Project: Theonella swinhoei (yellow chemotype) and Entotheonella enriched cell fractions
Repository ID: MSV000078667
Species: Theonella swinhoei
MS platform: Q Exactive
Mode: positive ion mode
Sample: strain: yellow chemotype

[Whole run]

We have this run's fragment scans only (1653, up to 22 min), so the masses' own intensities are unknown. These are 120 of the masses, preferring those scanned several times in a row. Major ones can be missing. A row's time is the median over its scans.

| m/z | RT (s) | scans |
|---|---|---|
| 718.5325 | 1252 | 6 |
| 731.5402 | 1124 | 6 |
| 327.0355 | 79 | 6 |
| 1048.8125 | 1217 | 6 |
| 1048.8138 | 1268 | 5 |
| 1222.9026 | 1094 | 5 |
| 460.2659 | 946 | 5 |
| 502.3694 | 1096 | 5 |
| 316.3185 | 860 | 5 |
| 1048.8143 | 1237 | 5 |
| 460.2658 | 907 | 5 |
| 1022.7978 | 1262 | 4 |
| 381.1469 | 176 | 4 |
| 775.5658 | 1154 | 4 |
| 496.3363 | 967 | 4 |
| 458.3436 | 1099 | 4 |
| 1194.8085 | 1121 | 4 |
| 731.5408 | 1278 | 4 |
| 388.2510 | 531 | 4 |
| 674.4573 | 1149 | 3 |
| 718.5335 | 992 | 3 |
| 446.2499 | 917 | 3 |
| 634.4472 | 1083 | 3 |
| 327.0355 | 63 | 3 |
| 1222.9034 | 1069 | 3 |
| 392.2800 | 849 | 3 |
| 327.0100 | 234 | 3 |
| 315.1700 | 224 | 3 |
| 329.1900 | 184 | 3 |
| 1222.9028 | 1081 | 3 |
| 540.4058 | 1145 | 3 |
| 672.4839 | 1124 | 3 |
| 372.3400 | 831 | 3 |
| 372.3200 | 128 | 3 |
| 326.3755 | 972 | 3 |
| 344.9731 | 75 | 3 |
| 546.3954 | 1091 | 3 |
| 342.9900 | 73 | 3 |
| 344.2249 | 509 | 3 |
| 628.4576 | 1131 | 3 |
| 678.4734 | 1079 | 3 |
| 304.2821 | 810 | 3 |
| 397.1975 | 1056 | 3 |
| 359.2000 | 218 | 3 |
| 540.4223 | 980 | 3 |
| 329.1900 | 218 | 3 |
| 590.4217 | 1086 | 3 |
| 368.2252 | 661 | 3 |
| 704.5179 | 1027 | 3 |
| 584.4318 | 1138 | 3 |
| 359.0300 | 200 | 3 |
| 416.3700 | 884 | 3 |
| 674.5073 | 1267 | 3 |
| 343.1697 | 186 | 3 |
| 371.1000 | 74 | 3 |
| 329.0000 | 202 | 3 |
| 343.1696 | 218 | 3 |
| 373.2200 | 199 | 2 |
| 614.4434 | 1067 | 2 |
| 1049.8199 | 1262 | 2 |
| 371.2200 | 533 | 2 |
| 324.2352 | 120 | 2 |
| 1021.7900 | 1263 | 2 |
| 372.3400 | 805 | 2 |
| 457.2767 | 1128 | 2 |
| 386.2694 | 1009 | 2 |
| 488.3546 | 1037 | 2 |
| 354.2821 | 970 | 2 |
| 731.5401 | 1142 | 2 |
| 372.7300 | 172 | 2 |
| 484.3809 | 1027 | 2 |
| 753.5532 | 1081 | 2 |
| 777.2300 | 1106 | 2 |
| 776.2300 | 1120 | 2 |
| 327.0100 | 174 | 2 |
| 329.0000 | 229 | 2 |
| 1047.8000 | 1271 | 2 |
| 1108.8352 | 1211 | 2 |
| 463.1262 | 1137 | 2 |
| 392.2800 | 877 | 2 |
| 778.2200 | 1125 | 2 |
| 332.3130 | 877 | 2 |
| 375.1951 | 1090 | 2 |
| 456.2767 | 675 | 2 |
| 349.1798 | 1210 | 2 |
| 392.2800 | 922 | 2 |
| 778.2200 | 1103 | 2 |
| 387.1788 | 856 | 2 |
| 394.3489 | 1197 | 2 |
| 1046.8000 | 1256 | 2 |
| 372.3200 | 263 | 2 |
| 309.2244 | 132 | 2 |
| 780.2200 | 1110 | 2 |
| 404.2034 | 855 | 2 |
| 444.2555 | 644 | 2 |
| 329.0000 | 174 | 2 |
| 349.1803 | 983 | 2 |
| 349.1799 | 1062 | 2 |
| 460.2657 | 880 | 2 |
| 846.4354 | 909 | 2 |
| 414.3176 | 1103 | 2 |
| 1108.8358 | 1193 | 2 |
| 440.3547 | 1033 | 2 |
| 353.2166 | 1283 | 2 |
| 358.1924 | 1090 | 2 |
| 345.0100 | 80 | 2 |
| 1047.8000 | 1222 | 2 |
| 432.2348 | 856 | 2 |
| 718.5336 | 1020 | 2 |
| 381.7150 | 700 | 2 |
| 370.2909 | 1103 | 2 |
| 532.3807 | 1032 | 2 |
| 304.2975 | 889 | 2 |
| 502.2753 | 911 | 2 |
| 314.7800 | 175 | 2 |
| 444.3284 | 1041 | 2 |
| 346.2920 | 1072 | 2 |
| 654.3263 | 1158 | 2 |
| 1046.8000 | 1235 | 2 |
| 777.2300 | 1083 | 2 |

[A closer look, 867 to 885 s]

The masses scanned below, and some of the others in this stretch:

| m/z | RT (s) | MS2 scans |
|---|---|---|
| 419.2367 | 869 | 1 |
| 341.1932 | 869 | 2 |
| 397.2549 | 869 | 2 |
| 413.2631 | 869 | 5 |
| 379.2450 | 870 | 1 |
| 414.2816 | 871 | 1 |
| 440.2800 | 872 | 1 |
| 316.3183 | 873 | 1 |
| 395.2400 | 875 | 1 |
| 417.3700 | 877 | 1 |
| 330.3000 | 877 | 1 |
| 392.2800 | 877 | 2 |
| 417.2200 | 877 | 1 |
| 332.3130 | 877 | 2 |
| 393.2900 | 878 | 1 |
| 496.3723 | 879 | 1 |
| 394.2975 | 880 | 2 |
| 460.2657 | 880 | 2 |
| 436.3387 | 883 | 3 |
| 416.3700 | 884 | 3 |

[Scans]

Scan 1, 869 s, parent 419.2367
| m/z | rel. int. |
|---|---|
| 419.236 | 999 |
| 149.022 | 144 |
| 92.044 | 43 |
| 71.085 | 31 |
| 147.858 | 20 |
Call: Ion formula probably C22H36NaO6+. (p = 0.82).
Peak assignments:
  71.085: C5H11+
  149.022: C8H5O3+
  419.236: precursor

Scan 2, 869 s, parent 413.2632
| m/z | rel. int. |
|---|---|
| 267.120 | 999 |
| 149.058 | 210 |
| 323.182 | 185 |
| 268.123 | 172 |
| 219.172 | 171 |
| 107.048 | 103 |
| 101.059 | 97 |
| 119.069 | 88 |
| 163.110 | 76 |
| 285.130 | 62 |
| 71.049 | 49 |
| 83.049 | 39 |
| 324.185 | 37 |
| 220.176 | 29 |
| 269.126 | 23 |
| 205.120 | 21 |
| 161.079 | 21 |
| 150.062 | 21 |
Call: Ion formula probably C24H38NaO4+. A better scan would help confirm this. Much of the strong signal is not assigned to this ion.

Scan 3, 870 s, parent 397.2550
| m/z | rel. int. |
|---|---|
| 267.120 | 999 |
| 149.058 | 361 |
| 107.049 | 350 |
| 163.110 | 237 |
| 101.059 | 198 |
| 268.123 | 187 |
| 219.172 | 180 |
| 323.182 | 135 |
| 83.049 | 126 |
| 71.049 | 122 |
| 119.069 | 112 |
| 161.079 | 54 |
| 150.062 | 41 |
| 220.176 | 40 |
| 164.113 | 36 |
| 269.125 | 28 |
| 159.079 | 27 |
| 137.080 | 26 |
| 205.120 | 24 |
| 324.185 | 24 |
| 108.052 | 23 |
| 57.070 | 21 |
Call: [M+H]+ of C22H36O6; best candidate, uncertain: CC(C)(C)c1cc(CCC(=O)OCC(CO)(CO)CO)cc(C(C)(C)C)c1O. (p = 0.70).
Peak assignments:
  71.049: C4H7O+
  83.049: C5H7O+
  101.059: C5H9O2+
  107.049: C7H7O+
  119.069: C5H11O3+
  149.058: C9H9O2+
  161.079: C7H13O4+
  163.110: C11H15O+
  219.172: C15H23O+
  267.120: C14H19O5+
  323.182: C18H27O5+
Ranked candidates for C22H36O6 [M+H]+:
  0.70 CC(C)(C)c1cc(CCC(=O)OCC(CO)(CO)CO)cc(C(C)(C)C)c1O
  0.03 CC(C)(C)c1cc(CCC(=O)C(O)C(CO)(CO)CO)cc(C(C)(C)C)c1O
  0.27 something else

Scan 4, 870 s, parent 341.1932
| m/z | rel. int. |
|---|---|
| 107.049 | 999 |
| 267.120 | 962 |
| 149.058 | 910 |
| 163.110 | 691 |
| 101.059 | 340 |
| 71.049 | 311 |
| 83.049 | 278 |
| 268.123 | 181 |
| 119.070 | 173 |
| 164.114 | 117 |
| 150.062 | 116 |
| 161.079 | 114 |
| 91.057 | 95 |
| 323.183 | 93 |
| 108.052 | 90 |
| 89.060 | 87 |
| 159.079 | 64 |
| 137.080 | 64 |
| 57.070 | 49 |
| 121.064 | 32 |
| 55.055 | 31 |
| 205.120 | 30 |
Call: The ion is C18H29O6+. (p = 1.00). Likely class: Benzene and substituted derivatives.
Peak assignments:
  57.070: C4H9+
  71.049: C4H7O+
  83.049: C5H7O+
  89.060: C4H9O2+
  101.059: C5H9O2+
  107.049: C7H7O+
  119.070: C5H11O3+
  137.080: C5H13O4+
  149.058: C9H9O2+
  159.079: C11H11O+
  161.079: C7H13O4+
  163.110: C11H15O+
  267.120: C14H19O5+
  323.183: C18H27O5+

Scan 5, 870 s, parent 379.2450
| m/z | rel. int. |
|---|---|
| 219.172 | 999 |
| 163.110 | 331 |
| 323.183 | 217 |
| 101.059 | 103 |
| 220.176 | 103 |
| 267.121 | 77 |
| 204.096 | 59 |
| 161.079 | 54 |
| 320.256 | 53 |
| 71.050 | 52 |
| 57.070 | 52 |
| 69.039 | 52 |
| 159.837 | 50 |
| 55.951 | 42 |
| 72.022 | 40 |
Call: Appears at about the same time as scan 3, and the two masses fit one molecule, C22H36O6, as [M+H]+ there and [M+H-H2O]+ here. The ion is then C22H35O5+.
Peak assignments:
  57.070: C4H9+
  71.050: C4H7O+
  101.059: C5H9O2+
  161.079: C7H13O4+
  163.110: C11H15O+
  219.172: C15H23O+
  267.121: C14H19O5+
  323.183: C18H27O5+

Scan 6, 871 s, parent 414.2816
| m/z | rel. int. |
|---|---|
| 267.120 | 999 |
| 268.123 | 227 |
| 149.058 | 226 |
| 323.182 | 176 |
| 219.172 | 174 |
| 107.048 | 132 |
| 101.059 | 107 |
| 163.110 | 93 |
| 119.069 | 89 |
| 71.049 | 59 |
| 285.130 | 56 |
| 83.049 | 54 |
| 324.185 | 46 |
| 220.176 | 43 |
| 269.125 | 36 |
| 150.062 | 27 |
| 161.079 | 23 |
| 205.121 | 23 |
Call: Elutes with scan 3, and the two masses fit one molecule, C22H36O6, as [M+H]+ there and [M+NH4]+ here. So this ion is probably C22H40NO6+.

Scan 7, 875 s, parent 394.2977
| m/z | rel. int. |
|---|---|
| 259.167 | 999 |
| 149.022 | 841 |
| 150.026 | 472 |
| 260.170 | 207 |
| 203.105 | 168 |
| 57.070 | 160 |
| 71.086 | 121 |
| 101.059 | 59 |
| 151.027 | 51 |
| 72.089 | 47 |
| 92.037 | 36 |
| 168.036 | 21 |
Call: Fragments with one fitting formula: 101.059 C5H9O2+, 71.086 C5H11+, 57.070 C4H9+.

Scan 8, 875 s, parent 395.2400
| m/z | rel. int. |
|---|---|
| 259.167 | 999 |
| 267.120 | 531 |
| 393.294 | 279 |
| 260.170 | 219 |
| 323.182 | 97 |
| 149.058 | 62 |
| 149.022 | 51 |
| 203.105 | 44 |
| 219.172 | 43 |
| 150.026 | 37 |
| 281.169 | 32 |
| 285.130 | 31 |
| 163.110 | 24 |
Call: Candidate ion formulas, none certain: C22H35O6+, score 0.76. The first would be C22H34O6 as [M+H]+. Assuming C22H35O6+: fragment formulas: 323.182 C18H27O5+, 267.120 C14H19O5+, 259.167 C17H23O2+, 219.172 C15H23O+, 203.105 C13H15O2+, 149.058 C9H9O2+, 149.022 C8H5O3+.

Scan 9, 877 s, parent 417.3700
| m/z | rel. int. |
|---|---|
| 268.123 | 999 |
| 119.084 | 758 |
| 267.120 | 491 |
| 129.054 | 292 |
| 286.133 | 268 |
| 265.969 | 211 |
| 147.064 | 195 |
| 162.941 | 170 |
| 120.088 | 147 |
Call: Fragments with one fitting formula: 129.054 C6H9O3+, 119.084 C9H11+.

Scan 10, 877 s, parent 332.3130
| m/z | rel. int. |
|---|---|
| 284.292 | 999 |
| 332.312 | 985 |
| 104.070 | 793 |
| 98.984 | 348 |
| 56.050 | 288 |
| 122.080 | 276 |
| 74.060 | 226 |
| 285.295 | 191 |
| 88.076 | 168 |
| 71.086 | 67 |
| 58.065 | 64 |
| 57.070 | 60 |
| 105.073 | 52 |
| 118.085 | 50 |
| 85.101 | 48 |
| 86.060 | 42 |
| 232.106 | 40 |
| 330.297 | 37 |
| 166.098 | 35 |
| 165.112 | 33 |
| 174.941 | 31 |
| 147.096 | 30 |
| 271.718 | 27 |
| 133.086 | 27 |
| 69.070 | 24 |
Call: The ion is C19H42NO3+. (p = 0.92). Likely class: Organonitrogen compounds. A better scan would help confirm this.
Peak assignments:
  56.050: C3H6N+
  57.070: C4H9+
  58.065: C3H8N+
  71.086: C5H11+
  74.060: C3H8NO+
  85.101: C6H13+
  86.060: C4H8NO+
  88.076: C4H10NO+
  104.070: C4H10NO2+
  118.085: C5H12NO2+
  122.080: C4H12NO3+
  284.292: C18H38NO+
  332.312: precursor
Ranked candidates for C19H42NO3 [M]+:
  0.11 CCCCCCCCCCCCCCC[N+](O)(CCO)CCO (in silico)
  0.89 something else

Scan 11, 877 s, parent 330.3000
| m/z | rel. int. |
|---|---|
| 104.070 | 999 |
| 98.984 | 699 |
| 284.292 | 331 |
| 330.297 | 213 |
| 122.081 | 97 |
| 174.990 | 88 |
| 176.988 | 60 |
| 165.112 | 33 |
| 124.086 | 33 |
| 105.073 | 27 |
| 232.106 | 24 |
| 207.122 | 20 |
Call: Fragments with one fitting formula: 122.081 C4H12NO3+, 104.070 C4H10NO2+.

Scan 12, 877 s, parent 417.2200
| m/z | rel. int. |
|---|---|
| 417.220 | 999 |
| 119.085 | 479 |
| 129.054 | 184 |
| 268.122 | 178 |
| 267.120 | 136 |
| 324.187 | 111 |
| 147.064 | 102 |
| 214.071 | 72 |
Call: Fragments with one fitting formula: 129.054 C6H9O3+, 119.085 C9H11+.

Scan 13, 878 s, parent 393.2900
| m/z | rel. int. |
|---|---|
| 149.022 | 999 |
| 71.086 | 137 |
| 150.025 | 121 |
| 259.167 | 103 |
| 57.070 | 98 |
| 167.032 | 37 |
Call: Fragments with one fitting formula: 71.086 C5H11+, 57.070 C4H9+.

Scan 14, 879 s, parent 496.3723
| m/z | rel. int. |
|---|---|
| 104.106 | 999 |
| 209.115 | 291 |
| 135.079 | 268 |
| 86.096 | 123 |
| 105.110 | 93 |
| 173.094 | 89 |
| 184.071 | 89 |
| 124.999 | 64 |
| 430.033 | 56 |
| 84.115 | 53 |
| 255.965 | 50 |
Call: Likely the lipid LPC O-17:0 (C25H54NO6P, [M+H]+). (p = 0.76).
Peak assignments:
  86.096: C5H12N+
  104.106: C5H14NO+
  124.999: C2H6O4P+
  135.079: C9H11O+
  184.071: C5H15NO4P+
  209.115: C12H17O3+

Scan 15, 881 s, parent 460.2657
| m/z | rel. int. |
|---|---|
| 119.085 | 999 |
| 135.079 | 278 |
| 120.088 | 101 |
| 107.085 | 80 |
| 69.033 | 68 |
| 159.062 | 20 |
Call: Fragments with one fitting formula: 119.085 C9H11+, 107.085 C8H11+, 69.033 C4H5O+.

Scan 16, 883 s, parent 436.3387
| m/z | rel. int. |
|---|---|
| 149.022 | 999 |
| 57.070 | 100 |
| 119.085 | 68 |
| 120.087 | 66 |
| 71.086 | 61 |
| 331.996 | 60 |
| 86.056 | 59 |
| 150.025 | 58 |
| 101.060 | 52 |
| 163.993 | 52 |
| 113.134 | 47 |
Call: Ion C26H46NO4+, likely [M+NH4]+ of C26H42O4; structure open. A better scan would help confirm this. (p = 0.80).
Peak assignments:
  57.070: C4H9+
  71.086: C5H11+
  101.060: C5H9O2+
  119.085: C9H11+
  149.022: C8H5O3+

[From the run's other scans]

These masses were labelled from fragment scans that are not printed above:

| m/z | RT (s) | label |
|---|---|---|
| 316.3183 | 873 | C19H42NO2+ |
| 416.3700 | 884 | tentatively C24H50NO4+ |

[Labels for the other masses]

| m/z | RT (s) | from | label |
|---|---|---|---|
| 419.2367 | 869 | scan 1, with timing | probably [M+Na]+ of the molecule that gives 397.2549 (C22H36O6), usually a lab contaminant |
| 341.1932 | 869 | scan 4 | C18H29O6+ |
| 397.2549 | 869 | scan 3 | tentatively CC(C)(C)c1cc(CCC(=O)OCC(CO)(CO)CO)cc(C(C)(C)C)c1O, C22H36O6 [M+H]+, usually a lab contaminant |
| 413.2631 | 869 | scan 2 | tentatively C24H38NaO4+ (the spectrum may be mixed) |
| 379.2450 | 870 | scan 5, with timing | probably [M+H-H2O]+ of the molecule that gives 397.2549 (C22H36O6), usually a lab contaminant |
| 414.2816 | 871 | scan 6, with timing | probably [M+NH4]+ of the molecule that gives 397.2549 (C22H36O6), usually a lab contaminant |
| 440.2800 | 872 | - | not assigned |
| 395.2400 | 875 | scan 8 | not assigned |
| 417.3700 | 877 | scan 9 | not assigned |
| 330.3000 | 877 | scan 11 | not assigned |
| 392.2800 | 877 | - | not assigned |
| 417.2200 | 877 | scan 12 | not assigned |
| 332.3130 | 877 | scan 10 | probably C19H42NO3+ |
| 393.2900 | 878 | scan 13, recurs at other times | not assigned (perhaps background, or a peak's tail) |
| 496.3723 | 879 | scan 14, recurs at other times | likely LPC O-17:0, C25H54NO6P [M+H]+ (perhaps background, or a peak's tail) |
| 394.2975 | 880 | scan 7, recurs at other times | not assigned (perhaps background, or a peak's tail) |
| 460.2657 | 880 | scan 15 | not assigned |
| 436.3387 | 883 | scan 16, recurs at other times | probably C26H42O4 [M+NH4]+ (perhaps background, or a peak's tail) |

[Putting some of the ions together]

- At 869 s, 4 masses probably come from one molecule, tentatively CC(C)(C)c1cc(CCC(=O)OCC(CO)(CO)CO)cc(C(C)(C)C)c1O (C22H36O6), usually a lab contaminant: 397.2549 [M+H]+, 419.2367 [M+Na]+, 414.2816 [M+NH4]+ and 379.2450 [M+H-H2O]+.